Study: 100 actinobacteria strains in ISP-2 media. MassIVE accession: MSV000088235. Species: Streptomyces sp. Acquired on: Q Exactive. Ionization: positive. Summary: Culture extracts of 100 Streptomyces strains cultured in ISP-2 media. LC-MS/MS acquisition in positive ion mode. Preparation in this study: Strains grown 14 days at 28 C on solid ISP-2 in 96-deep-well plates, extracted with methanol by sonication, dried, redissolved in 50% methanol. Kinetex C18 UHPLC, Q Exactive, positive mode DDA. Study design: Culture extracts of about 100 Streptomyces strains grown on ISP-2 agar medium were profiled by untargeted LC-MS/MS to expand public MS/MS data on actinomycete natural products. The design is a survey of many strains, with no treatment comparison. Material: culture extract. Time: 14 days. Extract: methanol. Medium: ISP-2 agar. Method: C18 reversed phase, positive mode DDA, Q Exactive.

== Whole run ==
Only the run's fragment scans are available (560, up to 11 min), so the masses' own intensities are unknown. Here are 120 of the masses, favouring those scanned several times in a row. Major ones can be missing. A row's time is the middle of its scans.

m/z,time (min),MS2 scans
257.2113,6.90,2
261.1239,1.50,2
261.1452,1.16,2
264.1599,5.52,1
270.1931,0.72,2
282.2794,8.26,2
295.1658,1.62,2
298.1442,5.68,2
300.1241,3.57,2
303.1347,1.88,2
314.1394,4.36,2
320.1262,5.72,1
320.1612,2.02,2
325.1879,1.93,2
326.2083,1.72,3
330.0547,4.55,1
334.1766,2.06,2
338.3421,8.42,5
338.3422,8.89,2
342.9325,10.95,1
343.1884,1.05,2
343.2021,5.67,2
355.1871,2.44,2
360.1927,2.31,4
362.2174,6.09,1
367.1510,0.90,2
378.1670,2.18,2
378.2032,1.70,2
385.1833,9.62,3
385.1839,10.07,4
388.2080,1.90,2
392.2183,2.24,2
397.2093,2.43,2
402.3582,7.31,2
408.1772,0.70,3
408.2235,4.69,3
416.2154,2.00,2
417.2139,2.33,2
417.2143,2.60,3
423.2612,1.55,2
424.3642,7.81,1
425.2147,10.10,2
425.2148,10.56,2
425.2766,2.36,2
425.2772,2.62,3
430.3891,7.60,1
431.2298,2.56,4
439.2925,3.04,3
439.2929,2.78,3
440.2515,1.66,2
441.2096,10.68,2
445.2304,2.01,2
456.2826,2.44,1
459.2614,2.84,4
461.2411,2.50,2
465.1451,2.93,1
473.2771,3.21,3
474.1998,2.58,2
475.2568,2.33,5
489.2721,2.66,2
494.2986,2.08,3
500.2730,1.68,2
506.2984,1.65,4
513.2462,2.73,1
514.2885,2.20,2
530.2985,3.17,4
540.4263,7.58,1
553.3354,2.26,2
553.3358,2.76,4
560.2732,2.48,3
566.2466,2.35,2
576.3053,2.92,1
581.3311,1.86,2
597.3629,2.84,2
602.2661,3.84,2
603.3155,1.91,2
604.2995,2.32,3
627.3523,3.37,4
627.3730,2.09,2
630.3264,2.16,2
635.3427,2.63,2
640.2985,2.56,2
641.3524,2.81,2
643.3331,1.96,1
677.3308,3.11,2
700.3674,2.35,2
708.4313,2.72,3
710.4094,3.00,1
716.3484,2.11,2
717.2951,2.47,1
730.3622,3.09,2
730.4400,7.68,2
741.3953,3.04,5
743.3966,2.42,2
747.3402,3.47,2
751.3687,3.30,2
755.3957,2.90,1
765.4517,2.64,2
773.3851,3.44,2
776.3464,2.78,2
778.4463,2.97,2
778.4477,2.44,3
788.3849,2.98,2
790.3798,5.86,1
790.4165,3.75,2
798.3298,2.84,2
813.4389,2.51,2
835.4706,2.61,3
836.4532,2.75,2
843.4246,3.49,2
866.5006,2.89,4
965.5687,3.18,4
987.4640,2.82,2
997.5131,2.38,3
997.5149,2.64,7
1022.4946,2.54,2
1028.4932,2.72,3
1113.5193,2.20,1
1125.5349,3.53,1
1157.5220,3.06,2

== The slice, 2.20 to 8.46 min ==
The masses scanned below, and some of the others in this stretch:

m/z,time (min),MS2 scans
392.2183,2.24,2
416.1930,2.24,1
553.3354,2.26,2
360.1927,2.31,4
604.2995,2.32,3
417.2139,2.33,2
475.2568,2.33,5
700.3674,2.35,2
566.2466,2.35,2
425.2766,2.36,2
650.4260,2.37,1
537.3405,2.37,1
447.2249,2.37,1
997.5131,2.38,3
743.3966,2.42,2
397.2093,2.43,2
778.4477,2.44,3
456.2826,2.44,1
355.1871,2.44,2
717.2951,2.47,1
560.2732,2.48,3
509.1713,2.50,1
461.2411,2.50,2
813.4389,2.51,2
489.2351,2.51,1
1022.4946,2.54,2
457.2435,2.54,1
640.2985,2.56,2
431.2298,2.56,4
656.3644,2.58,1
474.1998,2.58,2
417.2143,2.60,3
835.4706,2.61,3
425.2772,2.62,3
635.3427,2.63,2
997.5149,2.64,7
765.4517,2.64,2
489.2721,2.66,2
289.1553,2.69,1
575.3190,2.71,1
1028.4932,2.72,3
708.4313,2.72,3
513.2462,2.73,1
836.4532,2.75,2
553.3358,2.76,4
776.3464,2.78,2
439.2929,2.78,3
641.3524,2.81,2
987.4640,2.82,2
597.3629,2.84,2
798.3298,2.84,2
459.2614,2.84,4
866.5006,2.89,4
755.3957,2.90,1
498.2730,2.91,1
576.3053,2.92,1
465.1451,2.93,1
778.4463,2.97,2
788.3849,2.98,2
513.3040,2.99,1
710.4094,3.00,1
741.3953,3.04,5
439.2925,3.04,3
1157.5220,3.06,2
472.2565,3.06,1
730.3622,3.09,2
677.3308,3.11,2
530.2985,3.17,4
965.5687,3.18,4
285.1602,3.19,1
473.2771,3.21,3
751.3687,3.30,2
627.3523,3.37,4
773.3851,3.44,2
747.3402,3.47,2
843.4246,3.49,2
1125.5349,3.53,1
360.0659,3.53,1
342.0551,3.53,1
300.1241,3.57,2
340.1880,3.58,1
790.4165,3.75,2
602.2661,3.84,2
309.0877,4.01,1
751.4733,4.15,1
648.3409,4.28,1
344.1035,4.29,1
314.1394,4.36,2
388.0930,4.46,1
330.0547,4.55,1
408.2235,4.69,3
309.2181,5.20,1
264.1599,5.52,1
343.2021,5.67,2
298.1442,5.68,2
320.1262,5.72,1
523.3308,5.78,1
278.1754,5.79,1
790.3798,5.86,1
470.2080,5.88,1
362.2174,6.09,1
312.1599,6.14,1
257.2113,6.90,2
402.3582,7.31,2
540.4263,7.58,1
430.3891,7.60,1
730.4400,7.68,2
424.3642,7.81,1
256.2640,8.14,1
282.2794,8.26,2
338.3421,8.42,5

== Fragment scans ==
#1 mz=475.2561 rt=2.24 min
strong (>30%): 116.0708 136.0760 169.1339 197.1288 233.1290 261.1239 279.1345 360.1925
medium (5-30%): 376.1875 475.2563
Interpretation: Likely formula C24H34N4O6 ([M+H]+, ion C24H35N4O6+).
Assigned peaks: 475.2563: C24H35N4O6+ (precursor) | 376.1875: C19H26N3O5+ loss of C5H9NO | 360.1925: C19H26N3O4+ | 279.1345: C14H19N2O4+ | 261.1239: C14H17N2O3+ | 233.1290: C13H17N2O2+ | 197.1288: C10H17N2O2+ | 169.1339: C9H17N2O+ | 136.0760: C8H10NO+ | 116.0708: C5H10NO2+
Candidates for C24H34N4O6 [M+H]+, with the chance of each: CC(C)C(N)C(=O)N1CCCC1C(=O)NC(Cc1ccc(O)cc1)C(=O)N1CCCC1C(=O)O (in silico): 23% | not listed: 77%

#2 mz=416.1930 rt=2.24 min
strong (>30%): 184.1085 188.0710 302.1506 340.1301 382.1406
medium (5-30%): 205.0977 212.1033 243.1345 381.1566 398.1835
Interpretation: Composition C20H26N5O5+; not identified further.
Assigned peaks: 398.1835: C20H24N5O4+ loss of H2O | 381.1566: C20H21N4O4+ loss of H2O + NH3 | 340.1301: C18H18N3O4+ loss of C2H8N2O | 302.1506: C16H20N3O3+ | 243.1345: C11H19N2O4+ | 212.1033: C9H14N3O3+ | 205.0977: C11H13N2O2+ | 188.0710: C11H10NO2+ | 184.1085: C8H14N3O2+

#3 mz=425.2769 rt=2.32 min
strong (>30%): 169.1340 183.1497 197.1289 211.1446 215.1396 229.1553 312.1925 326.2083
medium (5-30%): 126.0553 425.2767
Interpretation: Likely formula C21H36N4O5 ([M+H]+, ion C21H37N4O5+).
Assigned peaks: 425.2767: C21H37N4O5+ (precursor) | 326.2083: C16H28N3O4+ loss of C5H9NO | 312.1925: C15H26N3O4+ | 229.1553: C11H21N2O3+ | 215.1396: C10H19N2O3+ | 211.1446: C11H19N2O2+ | 197.1289: C10H17N2O2+ | 183.1497: C10H19N2O+ | 169.1340: C9H17N2O+ | 126.0553: C6H8NO2+

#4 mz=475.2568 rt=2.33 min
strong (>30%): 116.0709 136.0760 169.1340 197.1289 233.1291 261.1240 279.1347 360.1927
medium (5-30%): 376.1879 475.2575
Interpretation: Likely formula C24H34N4O6 ([M+H]+, ion C24H35N4O6+). Likely class: Polypeptides.
Assigned peaks: 475.2575: C24H35N4O6+ (precursor) | 376.1879: C19H26N3O5+ loss of C5H9NO | 360.1927: C19H26N3O4+ | 279.1347: C14H19N2O4+ | 261.1240: C14H17N2O3+ | 233.1291: C13H17N2O2+ | 197.1289: C10H17N2O2+ | 169.1340: C9H17N2O+ | 136.0760: C8H10NO+ | 116.0709: C5H10NO2+
Candidates for C24H34N4O6 [M+H]+, with the chance of each: CC(C)C(N)C(=O)N1CCCC1C(=O)NC(Cc1ccc(O)cc1)C(=O)N1CCCC1C(=O)O (in silico): 23% | not listed: 77%

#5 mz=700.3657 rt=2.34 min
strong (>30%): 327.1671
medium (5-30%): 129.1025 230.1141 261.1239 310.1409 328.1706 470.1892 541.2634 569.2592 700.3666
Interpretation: Likely formula C34H49N7O9 ([M+H]+, ion C34H50N7O9+).
Assigned peaks: 700.3666: C34H50N7O9+ (precursor) | 569.2592: C29H37N4O8+ | 470.1892: C19H28N5O9+ | 327.1671: C14H23N4O5+ | 261.1239: C14H17N2O3+ | 129.1025: C6H13N2O+

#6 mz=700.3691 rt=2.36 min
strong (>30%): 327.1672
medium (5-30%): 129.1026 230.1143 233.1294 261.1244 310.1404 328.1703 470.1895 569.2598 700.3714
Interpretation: Likely formula C34H49N7O9 ([M+H]+, ion C34H50N7O9+).
Assigned peaks: 700.3714: C34H50N7O9+ (precursor) | 569.2598: C29H37N4O8+ | 470.1895: C19H28N5O9+ | 327.1672: C14H23N4O5+ | 261.1244: C14H17N2O3+ | 233.1294: C13H17N2O2+ | 129.1026: C6H13N2O+

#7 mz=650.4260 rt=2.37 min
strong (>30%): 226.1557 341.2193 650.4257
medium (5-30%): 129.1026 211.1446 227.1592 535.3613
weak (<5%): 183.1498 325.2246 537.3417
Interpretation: Likely formula C32H55N7O7 ([M+H]+, ion C32H56N7O7+).
Assigned peaks: 650.4257: C32H56N7O7+ (precursor) | 341.2193: C16H29N4O4+ | 226.1557: C11H20N3O2+ | 211.1446: C11H19N2O2+ | 183.1498: C10H19N2O+ | 129.1026: C6H13N2O+

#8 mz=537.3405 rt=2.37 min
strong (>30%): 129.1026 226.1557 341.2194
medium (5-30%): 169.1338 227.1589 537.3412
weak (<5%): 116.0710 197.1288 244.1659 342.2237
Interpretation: Likely formula C26H44N6O6 ([M+H]+, ion C26H45N6O6+).
Assigned peaks: 537.3412: C26H45N6O6+ (precursor) | 341.2194: C16H29N4O4+ | 244.1659: C11H22N3O3+ | 226.1557: C11H20N3O2+ | 197.1288: C10H17N2O2+ | 169.1338: C9H17N2O+ | 129.1026: C6H13N2O+
Candidates for C26H44N6O6 [M+H]+, with the chance of each: CC(C)C(NC(=O)C1CCCN1)C(=O)N1CCCC1C(=O)NC(CCCCN)C(=O)N1CCCC1C(=O)O (in silico): 17% | not listed: 83%

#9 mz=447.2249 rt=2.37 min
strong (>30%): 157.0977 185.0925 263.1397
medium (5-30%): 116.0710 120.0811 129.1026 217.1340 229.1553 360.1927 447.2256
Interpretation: Likely formula C22H30N4O6 ([M+H]+, ion C22H31N4O6+).
Assigned peaks: 447.2256: C22H31N4O6+ (precursor) | 360.1927: C19H26N3O4+ loss of C3H5NO2 | 263.1397: C14H19N2O3+ | 229.1553: C11H21N2O3+ | 217.1340: C13H17N2O+ | 185.0925: C8H13N2O3+ | 157.0977: C7H13N2O2+ | 129.1026: C6H13N2O+ | 120.0811: C8H10N+ | 116.0710: C5H10NO2+
Candidates for C22H30N4O6 [M+H]+, with the chance of each: NC(CO)C(=O)N1CCCC1C(=O)N1CCCC1C(=O)NC(Cc1ccccc1)C(=O)O (in silico): 16% | not listed: 84%

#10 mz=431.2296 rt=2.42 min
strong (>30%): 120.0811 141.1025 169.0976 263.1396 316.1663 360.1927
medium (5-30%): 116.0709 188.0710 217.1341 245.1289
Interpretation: Likely formula C22H30N4O5 ([M+H]+, ion C22H31N4O5+).
Assigned peaks: 360.1927: C19H26N3O4+ loss of C3H5NO | 316.1663: C17H22N3O3+ | 263.1396: C14H19N2O3+ | 245.1289: C14H17N2O2+ | 217.1341: C13H17N2O+ | 188.0710: C11H10NO2+ | 169.0976: C8H13N2O2+ | 141.1025: C7H13N2O+ | 120.0811: C8H10N+ | 116.0709: C5H10NO2+
Candidates for C22H30N4O5 [M+H]+, with the chance of each: CC(N)C(=O)N1CCCC1C(=O)NC(Cc1ccccc1)C(=O)N1CCCC1C(=O)O (in silico): 22% | not listed: 78%

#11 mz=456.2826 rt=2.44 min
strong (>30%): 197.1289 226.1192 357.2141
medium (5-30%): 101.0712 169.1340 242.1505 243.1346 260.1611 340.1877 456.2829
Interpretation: Likely formula C21H37N5O6 ([M+H]+, ion C21H38N5O6+).
Assigned peaks: 456.2829: C21H38N5O6+ (precursor) | 357.2141: C16H29N4O5+ loss of C5H9NO | 340.1877: C16H26N3O5+ | 260.1611: C11H22N3O4+ | 243.1346: C11H19N2O4+ | 242.1505: C11H20N3O3+ | 226.1192: C10H16N3O3+ | 197.1289: C10H17N2O2+ | 169.1340: C9H17N2O+ | 101.0712: C4H9N2O+
Candidates for C21H37N5O6 [M+H]+, with the chance of each: CC(C)CC(NC(=O)C(CCC(N)=O)NC(=O)C1CCCN1C(=O)C(N)C(C)C)C(=O)O (in silico): 15% | CCC(C)C(NC(=O)C(CCC(N)=O)NC(=O)C1CCCN1C(=O)C(N)C(C)C)C(=O)O (in silico): 5% | not listed: 80%

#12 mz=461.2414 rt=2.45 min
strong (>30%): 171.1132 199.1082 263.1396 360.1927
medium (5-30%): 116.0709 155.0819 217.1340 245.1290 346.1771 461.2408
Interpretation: Likely formula C23H32N4O6 ([M+H]+, ion C23H33N4O6+).
Assigned peaks: 461.2408: C23H33N4O6+ (precursor) | 360.1927: C19H26N3O4+ | 346.1771: C18H24N3O4+ | 263.1396: C14H19N2O3+ | 245.1290: C14H17N2O2+ | 217.1340: C13H17N2O+ | 199.1082: C9H15N2O3+ | 171.1132: C8H15N2O2+ | 155.0819: C7H11N2O2+ | 116.0709: C5H10NO2+
Candidates for C23H32N4O6 [M+H]+, with the chance of each: CC(O)C(N)C(=O)N1CCCC1C(=O)N1CCCC1C(=O)NC(Cc1ccccc1)C(=O)O (in silico): 16% | not listed: 84%

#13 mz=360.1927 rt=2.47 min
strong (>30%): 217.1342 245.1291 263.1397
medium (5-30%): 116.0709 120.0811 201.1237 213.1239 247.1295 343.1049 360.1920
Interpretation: Composition C19H26N3O4+; not identified further. May be an in-source fragment.
Assigned peaks: 360.1920: C19H26N3O4+ (precursor) | 263.1397: C14H19N2O3+ loss of C5H7NO | 245.1291: C14H17N2O2+ | 217.1342: C13H17N2O+ | 213.1239: C10H17N2O3+ | 201.1237: C9H17N2O3+ | 120.0811: C8H10N+ | 116.0709: C5H10NO2+

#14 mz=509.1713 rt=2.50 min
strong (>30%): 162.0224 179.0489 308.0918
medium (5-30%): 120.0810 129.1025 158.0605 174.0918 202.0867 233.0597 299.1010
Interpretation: By mass alone: 129.1025 C6H13N2O+, 120.0810 C8H10N+.

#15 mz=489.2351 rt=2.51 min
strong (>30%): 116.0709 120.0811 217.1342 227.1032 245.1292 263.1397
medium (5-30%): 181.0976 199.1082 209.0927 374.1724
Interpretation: Likely formula C24H32N4O7 ([M+H]+, ion C24H33N4O7+).
Assigned peaks: 263.1397: C14H19N2O3+ | 245.1292: C14H17N2O2+ | 227.1032: C10H15N2O4+ | 217.1342: C13H17N2O+ | 209.0927: C10H13N2O3+ | 199.1082: C9H15N2O3+ | 181.0976: C9H13N2O2+ | 120.0811: C8H10N+ | 116.0709: C5H10NO2+

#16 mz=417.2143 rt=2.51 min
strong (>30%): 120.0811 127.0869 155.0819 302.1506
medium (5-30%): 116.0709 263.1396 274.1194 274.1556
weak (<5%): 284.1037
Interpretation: Likely formula C21H28N4O5 ([M+H]+, ion C21H29N4O5+).
Assigned peaks: 302.1506: C16H20N3O3+ | 274.1556: C15H20N3O2+ | 274.1194: C14H16N3O3+ | 263.1396: C14H19N2O3+ | 155.0819: C7H11N2O2+ | 127.0869: C6H11N2O+ | 120.0811: C8H10N+ | 116.0709: C5H10NO2+
Candidates for C21H28N4O5 [M+H]+, with the chance of each: NCC(=O)N1CCCC1C(=O)NC(Cc1ccccc1)C(=O)N1CCCC1C(=O)O (in silico): 16% | not listed: 84%

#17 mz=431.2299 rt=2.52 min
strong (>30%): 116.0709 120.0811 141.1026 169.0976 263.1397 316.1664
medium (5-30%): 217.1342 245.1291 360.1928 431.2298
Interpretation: Likely formula C22H30N4O5 ([M+H]+, ion C22H31N4O5+).
Assigned peaks: 431.2298: C22H31N4O5+ (precursor) | 360.1928: C19H26N3O4+ loss of C3H5NO | 316.1664: C17H22N3O3+ | 263.1397: C14H19N2O3+ | 245.1291: C14H17N2O2+ | 217.1342: C13H17N2O+ | 169.0976: C8H13N2O2+ | 141.1026: C7H13N2O+ | 120.0811: C8H10N+ | 116.0709: C5H10NO2+
Candidates for C22H30N4O5 [M+H]+, with the chance of each: CC(N)C(=O)N1CCCC1C(=O)NC(Cc1ccccc1)C(=O)N1CCCC1C(=O)O (in silico): 22% | not listed: 78%

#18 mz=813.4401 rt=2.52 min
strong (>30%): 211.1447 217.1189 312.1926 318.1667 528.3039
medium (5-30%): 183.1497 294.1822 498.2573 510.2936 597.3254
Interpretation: Likely formula C36H60N8O13 ([M+H]+, ion C36H61N8O13+).
Assigned peaks: 294.1822: C15H24N3O3+ | 211.1447: C11H19N2O2+ | 183.1497: C10H19N2O+

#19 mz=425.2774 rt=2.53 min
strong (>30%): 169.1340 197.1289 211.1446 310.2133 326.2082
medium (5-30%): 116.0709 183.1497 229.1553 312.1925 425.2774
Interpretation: Likely formula C21H36N4O5 ([M+H]+, ion C21H37N4O5+).
Assigned peaks: 425.2774: C21H37N4O5+ (precursor) | 326.2082: C16H28N3O4+ loss of C5H9NO | 312.1925: C15H26N3O4+ | 310.2133: C16H28N3O3+ | 229.1553: C11H21N2O3+ | 211.1446: C11H19N2O2+ | 197.1289: C10H17N2O2+ | 183.1497: C10H19N2O+ | 169.1340: C9H17N2O+ | 116.0709: C5H10NO2+

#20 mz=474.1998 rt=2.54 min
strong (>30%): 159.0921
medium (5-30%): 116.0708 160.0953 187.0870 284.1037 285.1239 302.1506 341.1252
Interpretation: Likely formula C22H27N5O7 ([M+H]+, ion C22H28N5O7+).
Assigned peaks: 341.1252: C17H17N4O4+ | 302.1506: C16H20N3O3+ | 285.1239: C16H17N2O3+ | 284.1037: C15H14N3O3+ | 187.0870: C11H11N2O+ | 159.0921: C10H11N2+ | 116.0708: C5H10NO2+
Candidates for C22H27N5O7 [M+H]+, with the chance of each: NCC(=O)NC(CC(=O)O)C(=O)NC(Cc1c[nH]c2ccccc12)C(=O)N1CCCC1C(=O)O (in silico): 22% | not listed: 78%

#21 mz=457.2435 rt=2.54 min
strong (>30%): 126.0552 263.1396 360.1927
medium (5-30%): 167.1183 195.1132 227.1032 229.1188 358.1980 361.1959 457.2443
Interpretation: Likely formula C24H32N4O5 ([M+H]+, ion C24H33N4O5+).
Assigned peaks: 457.2443: C24H33N4O5+ (precursor) | 360.1927: C19H26N3O4+ loss of C5H7NO | 263.1396: C14H19N2O3+ | 229.1188: C10H17N2O4+ | 227.1032: C10H15N2O4+ | 195.1132: C10H15N2O2+ | 167.1183: C9H15N2O+ | 126.0552: C6H8NO2+
Candidates for C24H32N4O5 [M+H]+, with the chance of each: O=C(O)C(Cc1ccccc1)NC(=O)C1CCCN1C(=O)C1CCCN1C(=O)C1CCCN1 (in silico): 21% | not listed: 79%

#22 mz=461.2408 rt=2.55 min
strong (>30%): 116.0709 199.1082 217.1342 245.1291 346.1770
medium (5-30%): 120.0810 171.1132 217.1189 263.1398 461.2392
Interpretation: Likely formula C23H32N4O6 ([M+H]+, ion C23H33N4O6+).
Assigned peaks: 461.2392: C23H33N4O6+ (precursor) | 346.1770: C18H24N3O4+ | 263.1398: C14H19N2O3+ | 245.1291: C14H17N2O2+ | 217.1342: C13H17N2O+ | 217.1189: C9H17N2O4+ | 199.1082: C9H15N2O3+ | 171.1132: C8H15N2O2+ | 120.0810: C8H10N+ | 116.0709: C5H10NO2+

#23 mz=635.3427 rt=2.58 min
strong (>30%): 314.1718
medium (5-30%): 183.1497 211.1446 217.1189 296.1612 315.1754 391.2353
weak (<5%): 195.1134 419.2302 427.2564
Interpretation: Likely formula C30H46N6O9 ([M+H]+, ion C30H47N6O9+).
Assigned peaks: 419.2302: C21H31N4O5+ | 314.1718: C14H24N3O5+ | 296.1612: C14H22N3O4+ | 211.1446: C11H19N2O2+ | 183.1497: C10H19N2O+
Candidates for C30H46N6O9 [M+H]+, with the chance of each: CC(C)CC(NC(=O)C1CCCN1C(=O)C1CCC(=O)N1)C(=O)N1CCCC1C(=O)N1CCCC1C(=O)NC(C(=O)O)C(C)O (in silico): 13% | CCC(C)C(NC(=O)C1CCCN1C(=O)C1CCC(=O)N1)C(=O)N1CCCC1C(=O)N1CCCC1C(=O)NC(C(=O)O)C(C)O (in silico): 3% | not listed: 84%

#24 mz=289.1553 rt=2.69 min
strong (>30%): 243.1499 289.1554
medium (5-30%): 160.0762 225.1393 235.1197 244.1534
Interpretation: Likely formula C16H20N2O3 ([M+H]+, ion C16H21N2O3+).
Assigned peaks: 289.1554: C16H21N2O3+ (precursor) | 243.1499: C15H19N2O+ loss of CH2O2 | 225.1393: C15H17N2+ loss of CH2O2 + H2O | 160.0762: C10H10NO+

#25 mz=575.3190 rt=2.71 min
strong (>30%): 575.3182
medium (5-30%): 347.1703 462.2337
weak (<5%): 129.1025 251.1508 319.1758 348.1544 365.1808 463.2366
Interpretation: Likely formula C26H44N6O7 ([M+Na]+, ion C26H44N6NaO7+).
Assigned peaks: 575.3182: C26H44N6NaO7+ (precursor) | 129.1025: C6H13N2O+

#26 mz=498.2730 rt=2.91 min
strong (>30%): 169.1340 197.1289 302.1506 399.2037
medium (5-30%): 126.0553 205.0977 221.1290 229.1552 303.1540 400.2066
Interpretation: By mass alone: 169.1340 C9H17N2O+, 126.0553 C6H8NO2+.

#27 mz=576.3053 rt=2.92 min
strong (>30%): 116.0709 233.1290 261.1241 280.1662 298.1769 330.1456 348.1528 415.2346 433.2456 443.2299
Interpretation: By mass alone: 116.0709 C5H10NO2+.

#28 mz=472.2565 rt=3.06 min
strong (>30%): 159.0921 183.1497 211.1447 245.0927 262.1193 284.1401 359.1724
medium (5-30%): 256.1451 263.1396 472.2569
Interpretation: Likely formula C24H33N5O5 ([M+H]+, ion C24H34N5O5+). This scan alone may not settle the call.
Assigned peaks: 472.2569: C24H34N5O5+ (precursor) | 359.1724: C18H23N4O4+ | 284.1401: C16H18N3O2+ | 263.1396: C14H19N2O3+ | 262.1193: C13H16N3O3+ | 256.1451: C15H18N3O+ | 245.0927: C13H13N2O3+ | 211.1447: C11H19N2O2+ | 183.1497: C10H19N2O+ | 159.0921: C10H11N2+

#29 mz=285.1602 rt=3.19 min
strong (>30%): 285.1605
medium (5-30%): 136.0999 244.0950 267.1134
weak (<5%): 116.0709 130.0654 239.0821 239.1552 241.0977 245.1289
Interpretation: Likely formula C17H20N2O2 ([M+H]+, ion C17H21N2O2+).
Assigned peaks: 285.1605: C17H21N2O2+ (precursor) | 245.1289: C14H17N2O2+ loss of C3H4 | 241.0977: C14H13N2O2+ loss of C3H8 | 239.1552: C16H19N2+ loss of CH2O2 | 136.0999: C8H12N2+• | 130.0654: C9H8N+ | 116.0709: C5H10NO2+
Candidates for C17H20N2O2 [M+H]+, with the chance of each: tropicamide, CCN(Cc1ccncc1)C(=O)C(CO)c1ccccc1: 16% | COc1cc(C2CN(C)Cc3c(N)cccc32)ccc1O: 4% | not listed: 80%

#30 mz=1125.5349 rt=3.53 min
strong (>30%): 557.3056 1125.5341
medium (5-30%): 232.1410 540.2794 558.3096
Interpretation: Ion formula probably C58H74N10NaO12+. This ion alone may not settle the call. Some main peaks are unassigned, so the spectrum may be mixed.

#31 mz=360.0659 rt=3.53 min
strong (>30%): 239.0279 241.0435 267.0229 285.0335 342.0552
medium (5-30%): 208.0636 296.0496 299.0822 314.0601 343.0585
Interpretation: Likely Indolokine A8, O=C(O)CNC(=O)C1=NC(C(=O)O)=C(c2c[nH]c3ccccc23)SC1 (C16H13N3O5S, [M+H]+). Likely class: Carboxylic acids and derivatives.
Assigned peaks: 342.0552: C16H12N3O4S+ loss of H2O | 314.0601: C15H12N3O3S+ loss of CH2O2 | 296.0496: C15H10N3O2S+ loss of CH2O2 + H2O | 285.0335: C14H9N2O3S+ (*C(=O)C1=NC(C(=O)O)=C(c2c[nH]c3ccccc23)SC1) | 241.0435: C13H9N2OS+ | 239.0279: C13H7N2OS+
Candidates for C16H13N3O5S [M+H]+, with the chance of each: Indolokine A8, O=C(O)CNC(=O)C1=NC(C(=O)O)=C(c2c[nH]c3ccccc23)SC1: 74% | not listed: 26%

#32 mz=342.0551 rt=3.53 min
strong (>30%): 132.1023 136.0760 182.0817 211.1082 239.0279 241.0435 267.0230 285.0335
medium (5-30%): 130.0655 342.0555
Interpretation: Comes out with scan 31, and the two masses fit one molecule, C16H13N3O5S, as [M+H]+ there and [M+H-H2O]+ here. So this ion is probably C16H12N3O4S+.
Assigned peaks: 342.0555: C16H12N3O4S+ (precursor) | 285.0335: C14H9N2O3S+ loss of C2H3NO | 241.0435: C13H9N2OS+ | 239.0279: C13H7N2OS+ | 130.0655: C9H8N+

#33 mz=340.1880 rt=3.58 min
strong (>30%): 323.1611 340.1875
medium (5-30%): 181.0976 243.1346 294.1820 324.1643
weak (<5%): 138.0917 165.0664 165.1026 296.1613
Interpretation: Likely formula C16H25N3O5 ([M+H]+, ion C16H26N3O5+).
Assigned peaks: 340.1875: C16H26N3O5+ (precursor) | 323.1611: C16H23N2O5+ loss of NH3 | 296.1613: C14H22N3O4+ loss of C2H4O | 294.1820: C15H24N3O3+ loss of CH2O2 | 243.1346: C11H19N2O4+ loss of C5H7NO | 181.0976: C9H13N2O2+ | 165.1026: C9H13N2O+

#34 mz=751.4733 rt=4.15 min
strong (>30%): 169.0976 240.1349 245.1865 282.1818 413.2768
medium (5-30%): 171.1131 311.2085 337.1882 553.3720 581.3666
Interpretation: Ranked ion formulas (unconfirmed): C40H67N2O11+ 0.11.

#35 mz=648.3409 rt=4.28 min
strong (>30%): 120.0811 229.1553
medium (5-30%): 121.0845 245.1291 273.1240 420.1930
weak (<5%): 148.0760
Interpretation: By mass alone: 120.0811 C8H10N+.

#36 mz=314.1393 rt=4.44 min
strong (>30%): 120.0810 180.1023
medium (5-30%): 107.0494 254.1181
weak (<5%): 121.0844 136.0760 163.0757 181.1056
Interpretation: [M+H]+ of C18H19NO4; best candidate, uncertain: COC(=O)C(Cc1ccccc1)NC(=O)Cc1ccc(O)cc1. Likely class: Carboxylic acids and derivatives.
Assigned peaks: 254.1181: C16H16NO2+ loss of C2H4O2 | 180.1023: C10H14NO2+ | 120.0810: C8H10N+ | 107.0494: C7H7O+
Candidates for C18H19NO4 [M+H]+, with the chance of each: COC(=O)C(Cc1ccccc1)NC(=O)Cc1ccc(O)cc1: 58% | not listed: 42%

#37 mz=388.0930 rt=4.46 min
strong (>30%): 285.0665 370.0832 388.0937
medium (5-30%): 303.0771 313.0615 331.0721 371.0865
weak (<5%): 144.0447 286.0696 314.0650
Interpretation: Losses from the precursor: H2O to 370.0832, C2H5NO2 to 313.0615. Ranked ion formulas (unconfirmed): C21H14N3O5+ 0.81; C19H19NO6P+ 0.12. If right, neutral C21H13N3O5, [M+H]+. Under C21H14N3O5+: fragment formulas: 370.0832 C21H12N3O4+, 331.0721 C19H11N2O4+, 303.0771 C18H11N2O3+.

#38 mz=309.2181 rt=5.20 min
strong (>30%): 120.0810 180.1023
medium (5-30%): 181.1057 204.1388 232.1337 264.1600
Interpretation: Likely formula C17H25NO3 ([M+NH4]+, ion C17H29N2O3+). Likely class: Carboxylic acids and derivatives.
Assigned peaks: 264.1600: C15H22NO3+ loss of C2H7N | 232.1337: C14H18NO2+ | 204.1388: C13H18NO+ | 180.1023: C10H14NO2+ | 120.0810: C8H10N+
Candidates for C17H25NO3 [M+NH4]+, with the chance of each: Phe-C8:0, CCCCCCCC(=O)NC(Cc1ccccc1)C(=O)O: 12% | methyl 2-(heptanoylamino)-3-phenylpropanoate, CCCCCCC(=O)NC(Cc1ccccc1)C(=O)OC: 7% | not listed: 81%

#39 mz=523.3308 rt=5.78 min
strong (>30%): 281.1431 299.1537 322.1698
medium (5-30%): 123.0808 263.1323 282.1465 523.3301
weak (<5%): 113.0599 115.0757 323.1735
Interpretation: By mass alone: 123.0808 C8H11O+. Ranked ion formulas (unconfirmed): C27H47N4O4S+ 0.09.

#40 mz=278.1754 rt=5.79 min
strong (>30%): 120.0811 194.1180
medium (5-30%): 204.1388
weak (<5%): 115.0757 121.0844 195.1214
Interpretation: Tentatively Phe-C7:0, CCCCCCC(=O)NC(Cc1ccccc1)C(=O)O or a related isomer (C16H23NO3, [M+H]+).
Assigned peaks: 204.1388: C13H18NO+ loss of C3H6O2 | 194.1180: C11H16NO2+ loss of C5H8O | 120.0811: C8H10N+

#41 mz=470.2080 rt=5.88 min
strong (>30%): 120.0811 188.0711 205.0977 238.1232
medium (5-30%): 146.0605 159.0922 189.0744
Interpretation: Ion formula probably C28H28N3O4+.
Assigned peaks: 238.1232: C16H16NO+ | 205.0977: C11H13N2O2+ | 188.0711: C11H10NO2+ | 159.0922: C10H11N2+ | 146.0605: C9H8NO+ | 120.0811: C8H10N+

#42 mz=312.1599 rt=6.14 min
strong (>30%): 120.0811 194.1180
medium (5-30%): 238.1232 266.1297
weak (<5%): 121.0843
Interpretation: [M+H]+ of C19H21NO3; best candidate, uncertain: ethyl 3-phenyl-2-[(2-phenylacetyl)amino]propanoate, CCOC(=O)C(Cc1ccccc1)NC(=O)Cc1ccccc1.
Assigned peaks: 238.1232: C16H16NO+ loss of C3H6O2 | 194.1180: C11H16NO2+ | 120.0811: C8H10N+
Candidates for C19H21NO3 [M+H]+, with the chance of each: ethyl 3-phenyl-2-[(2-phenylacetyl)amino]propanoate, CCOC(=O)C(Cc1ccccc1)NC(=O)Cc1ccccc1: 59% | not listed: 41%

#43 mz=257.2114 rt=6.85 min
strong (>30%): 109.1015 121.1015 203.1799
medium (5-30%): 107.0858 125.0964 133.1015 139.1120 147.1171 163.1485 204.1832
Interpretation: Ion formula probably C15H29O3+.
Assigned peaks: 203.1799: C15H23+ loss of 3 H2O | 163.1485: C12H19+ | 139.1120: C9H15O+ | 133.1015: C10H13+ | 125.0964: C8H13O+ | 121.1015: C9H13+ | 109.1015: C8H13+ | 107.0858: C8H11+

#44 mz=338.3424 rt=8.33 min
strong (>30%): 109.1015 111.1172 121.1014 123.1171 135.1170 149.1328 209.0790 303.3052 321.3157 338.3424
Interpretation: Level 3: C22H43NO | [M+H]+ | FA 22:1 amide or isomer.
Assigned peaks: 338.3424: C22H44NO+ (precursor) | 321.3157: C22H41O+ loss of NH3 | 303.3052: C22H39+ loss of H2O + NH3 | 149.1328: C11H17+ | 135.1170: C10H15+ | 123.1171: C9H15+ | 121.1014: C9H13+ | 111.1172: C8H15+ | 109.1015: C8H13+

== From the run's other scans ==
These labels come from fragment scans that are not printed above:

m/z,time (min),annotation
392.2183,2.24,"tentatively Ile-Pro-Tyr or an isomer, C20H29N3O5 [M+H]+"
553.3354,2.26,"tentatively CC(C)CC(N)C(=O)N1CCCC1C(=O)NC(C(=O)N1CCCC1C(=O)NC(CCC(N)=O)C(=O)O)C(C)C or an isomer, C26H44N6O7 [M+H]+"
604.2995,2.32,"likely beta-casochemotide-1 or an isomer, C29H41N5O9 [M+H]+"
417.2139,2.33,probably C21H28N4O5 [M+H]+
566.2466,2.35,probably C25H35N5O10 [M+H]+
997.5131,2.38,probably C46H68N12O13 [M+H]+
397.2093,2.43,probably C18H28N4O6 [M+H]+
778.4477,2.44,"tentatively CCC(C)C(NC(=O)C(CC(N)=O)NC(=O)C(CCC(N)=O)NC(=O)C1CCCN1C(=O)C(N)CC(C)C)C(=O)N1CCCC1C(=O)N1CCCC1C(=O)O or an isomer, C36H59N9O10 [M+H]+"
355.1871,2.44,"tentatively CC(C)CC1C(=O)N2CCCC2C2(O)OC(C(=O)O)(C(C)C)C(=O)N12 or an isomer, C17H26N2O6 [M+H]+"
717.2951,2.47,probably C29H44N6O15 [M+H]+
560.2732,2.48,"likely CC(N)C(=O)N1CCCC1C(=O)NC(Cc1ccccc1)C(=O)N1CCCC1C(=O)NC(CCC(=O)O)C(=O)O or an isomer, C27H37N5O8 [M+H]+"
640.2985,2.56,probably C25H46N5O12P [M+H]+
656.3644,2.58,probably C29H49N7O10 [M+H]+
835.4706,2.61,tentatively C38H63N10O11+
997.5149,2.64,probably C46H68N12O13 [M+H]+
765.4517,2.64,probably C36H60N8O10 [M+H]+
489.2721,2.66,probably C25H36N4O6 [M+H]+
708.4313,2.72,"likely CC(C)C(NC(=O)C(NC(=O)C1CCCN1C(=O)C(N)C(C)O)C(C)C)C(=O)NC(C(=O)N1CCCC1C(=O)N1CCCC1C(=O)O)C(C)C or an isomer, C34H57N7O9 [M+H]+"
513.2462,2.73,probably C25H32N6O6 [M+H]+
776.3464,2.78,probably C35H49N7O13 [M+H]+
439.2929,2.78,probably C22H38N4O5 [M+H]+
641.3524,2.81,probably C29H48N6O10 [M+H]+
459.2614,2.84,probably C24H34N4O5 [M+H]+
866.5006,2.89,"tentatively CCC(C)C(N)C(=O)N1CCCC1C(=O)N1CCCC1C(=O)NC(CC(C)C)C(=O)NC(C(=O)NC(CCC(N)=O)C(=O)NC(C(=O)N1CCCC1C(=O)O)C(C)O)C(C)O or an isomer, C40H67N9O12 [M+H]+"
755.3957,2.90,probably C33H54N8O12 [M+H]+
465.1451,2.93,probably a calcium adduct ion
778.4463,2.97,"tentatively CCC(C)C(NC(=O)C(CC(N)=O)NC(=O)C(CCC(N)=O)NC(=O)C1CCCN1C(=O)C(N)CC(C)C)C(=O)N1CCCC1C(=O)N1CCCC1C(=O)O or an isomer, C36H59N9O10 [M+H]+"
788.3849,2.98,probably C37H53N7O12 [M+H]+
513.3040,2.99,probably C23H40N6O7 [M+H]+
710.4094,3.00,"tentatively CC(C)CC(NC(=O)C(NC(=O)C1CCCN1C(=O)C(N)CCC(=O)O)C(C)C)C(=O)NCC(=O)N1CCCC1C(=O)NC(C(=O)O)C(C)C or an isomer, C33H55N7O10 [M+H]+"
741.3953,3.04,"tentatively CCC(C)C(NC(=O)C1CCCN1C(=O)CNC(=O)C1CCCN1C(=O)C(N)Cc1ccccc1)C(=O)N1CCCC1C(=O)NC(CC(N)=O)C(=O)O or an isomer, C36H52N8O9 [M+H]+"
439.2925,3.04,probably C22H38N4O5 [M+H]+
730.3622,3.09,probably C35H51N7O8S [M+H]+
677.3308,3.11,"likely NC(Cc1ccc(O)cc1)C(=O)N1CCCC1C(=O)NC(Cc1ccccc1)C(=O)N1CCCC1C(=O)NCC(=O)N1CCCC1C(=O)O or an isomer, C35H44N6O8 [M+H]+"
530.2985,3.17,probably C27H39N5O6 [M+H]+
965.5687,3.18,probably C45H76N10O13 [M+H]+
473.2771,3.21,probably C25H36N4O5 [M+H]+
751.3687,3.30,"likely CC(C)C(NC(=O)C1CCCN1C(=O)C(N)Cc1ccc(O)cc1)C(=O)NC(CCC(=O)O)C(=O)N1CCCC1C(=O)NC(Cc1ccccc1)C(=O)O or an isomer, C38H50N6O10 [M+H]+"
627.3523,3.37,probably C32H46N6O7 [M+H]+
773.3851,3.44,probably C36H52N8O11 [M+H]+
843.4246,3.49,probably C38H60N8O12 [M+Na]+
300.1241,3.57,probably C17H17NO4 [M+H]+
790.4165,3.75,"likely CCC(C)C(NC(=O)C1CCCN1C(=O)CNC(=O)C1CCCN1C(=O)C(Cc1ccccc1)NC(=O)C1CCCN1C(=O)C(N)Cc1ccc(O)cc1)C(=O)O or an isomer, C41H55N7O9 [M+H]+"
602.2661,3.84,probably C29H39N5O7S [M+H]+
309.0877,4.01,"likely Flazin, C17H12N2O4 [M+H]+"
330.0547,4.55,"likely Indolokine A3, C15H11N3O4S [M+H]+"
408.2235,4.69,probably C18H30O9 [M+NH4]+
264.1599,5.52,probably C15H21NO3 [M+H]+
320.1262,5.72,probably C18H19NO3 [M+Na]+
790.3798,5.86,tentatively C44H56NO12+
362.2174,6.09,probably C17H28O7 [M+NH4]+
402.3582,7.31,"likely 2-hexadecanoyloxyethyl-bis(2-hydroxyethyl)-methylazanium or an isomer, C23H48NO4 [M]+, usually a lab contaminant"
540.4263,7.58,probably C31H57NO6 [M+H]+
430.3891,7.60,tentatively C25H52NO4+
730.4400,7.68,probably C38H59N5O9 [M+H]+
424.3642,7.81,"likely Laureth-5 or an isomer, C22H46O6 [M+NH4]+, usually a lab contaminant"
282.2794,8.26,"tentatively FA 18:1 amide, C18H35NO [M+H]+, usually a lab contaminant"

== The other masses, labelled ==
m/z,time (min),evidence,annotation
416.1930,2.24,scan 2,C20H26N5O5+
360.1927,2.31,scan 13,C19H26N3O4+
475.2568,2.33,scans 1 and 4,probably C24H34N4O6 [M+H]+
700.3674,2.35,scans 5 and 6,probably C34H49N7O9 [M+H]+
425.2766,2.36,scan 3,probably C21H36N4O5 [M+H]+
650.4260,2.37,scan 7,probably C32H55N7O7 [M+H]+
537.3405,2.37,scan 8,probably C26H44N6O6 [M+H]+
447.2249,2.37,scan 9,probably C22H30N4O6 [M+H]+
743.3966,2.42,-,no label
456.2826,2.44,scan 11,probably C21H37N5O6 [M+H]+
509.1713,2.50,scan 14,no label
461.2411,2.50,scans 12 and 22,probably C23H32N4O6 [M+H]+
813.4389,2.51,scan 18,probably C36H60N8O13 [M+H]+
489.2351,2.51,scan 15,probably C24H32N4O7 [M+H]+
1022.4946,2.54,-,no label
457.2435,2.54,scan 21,probably C24H32N4O5 [M+H]+
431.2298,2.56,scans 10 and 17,probably C22H30N4O5 [M+H]+
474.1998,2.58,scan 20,probably C22H27N5O7 [M+H]+
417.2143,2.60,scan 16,probably C21H28N4O5 [M+H]+
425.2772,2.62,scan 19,probably C21H36N4O5 [M+H]+
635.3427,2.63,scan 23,probably C30H46N6O9 [M+H]+
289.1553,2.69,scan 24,probably C16H20N2O3 [M+H]+
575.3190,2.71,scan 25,probably C26H44N6O7 [M+Na]+
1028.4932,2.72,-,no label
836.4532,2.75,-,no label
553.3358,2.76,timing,probably [M+H]+ of the molecule that gives 575.3190 (C26H44N6O7)
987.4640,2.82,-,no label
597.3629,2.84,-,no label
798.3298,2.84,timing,probably [M+Na]+ of the molecule that gives 776.3464 (C35H49N7O13)
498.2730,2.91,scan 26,no label
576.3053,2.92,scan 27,no label
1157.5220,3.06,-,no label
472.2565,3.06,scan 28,probably C24H33N5O5 [M+H]+
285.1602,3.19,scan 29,probably C17H20N2O2 [M+H]+
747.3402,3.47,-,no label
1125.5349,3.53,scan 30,tentatively C58H74N10NaO12+ (the spectrum may be mixed)
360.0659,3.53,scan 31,"likely Indolokine A8, C16H13N3O5S [M+H]+"
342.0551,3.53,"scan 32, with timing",probably [M+H-H2O]+ of the molecule that gives 360.0659 (likely Indolokine A8)
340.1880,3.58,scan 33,probably C16H25N3O5 [M+H]+
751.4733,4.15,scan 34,no label
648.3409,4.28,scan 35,no label
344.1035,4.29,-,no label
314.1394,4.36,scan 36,"tentatively COC(=O)C(Cc1ccccc1)NC(=O)Cc1ccc(O)cc1, C18H19NO4 [M+H]+"
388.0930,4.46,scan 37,no label
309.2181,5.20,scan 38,probably C17H25NO3 [M+NH4]+
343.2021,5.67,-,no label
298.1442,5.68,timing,probably [M+H]+ of the molecule that gives 320.1262 (C18H19NO3)
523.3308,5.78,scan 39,no label
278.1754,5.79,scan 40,"tentatively Phe-C7:0 or an isomer, C16H23NO3 [M+H]+"
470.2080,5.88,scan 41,tentatively C28H28N3O4+
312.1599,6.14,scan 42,"tentatively ethyl 3-phenyl-2-[(2-phenylacetyl)amino]propanoate, C19H21NO3 [M+H]+"
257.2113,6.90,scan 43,tentatively C15H29O3+
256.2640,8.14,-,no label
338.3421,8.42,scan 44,"tentatively FA 22:1 amide or an isomer, C22H43NO [M+H]+, usually a lab contaminant"

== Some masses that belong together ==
- At 2.71 min, 2 masses probably come from one molecule, C26H44N6O7: 575.3190 [M+Na]+ and 553.3358 [M+H]+.
- At 2.78 min, 2 masses probably come from one molecule, C35H49N7O13: 776.3464 [M+H]+ and 798.3298 [M+Na]+.
- At 3.53 min, 2 masses probably come from one molecule, likely Indolokine A8 (C16H13N3O5S): 360.0659 [M+H]+ and 342.0551 [M+H-H2O]+.
- At 5.72 min, 2 masses probably come from one molecule, C18H19NO3: 320.1262 [M+Na]+ and 298.1442 [M+H]+.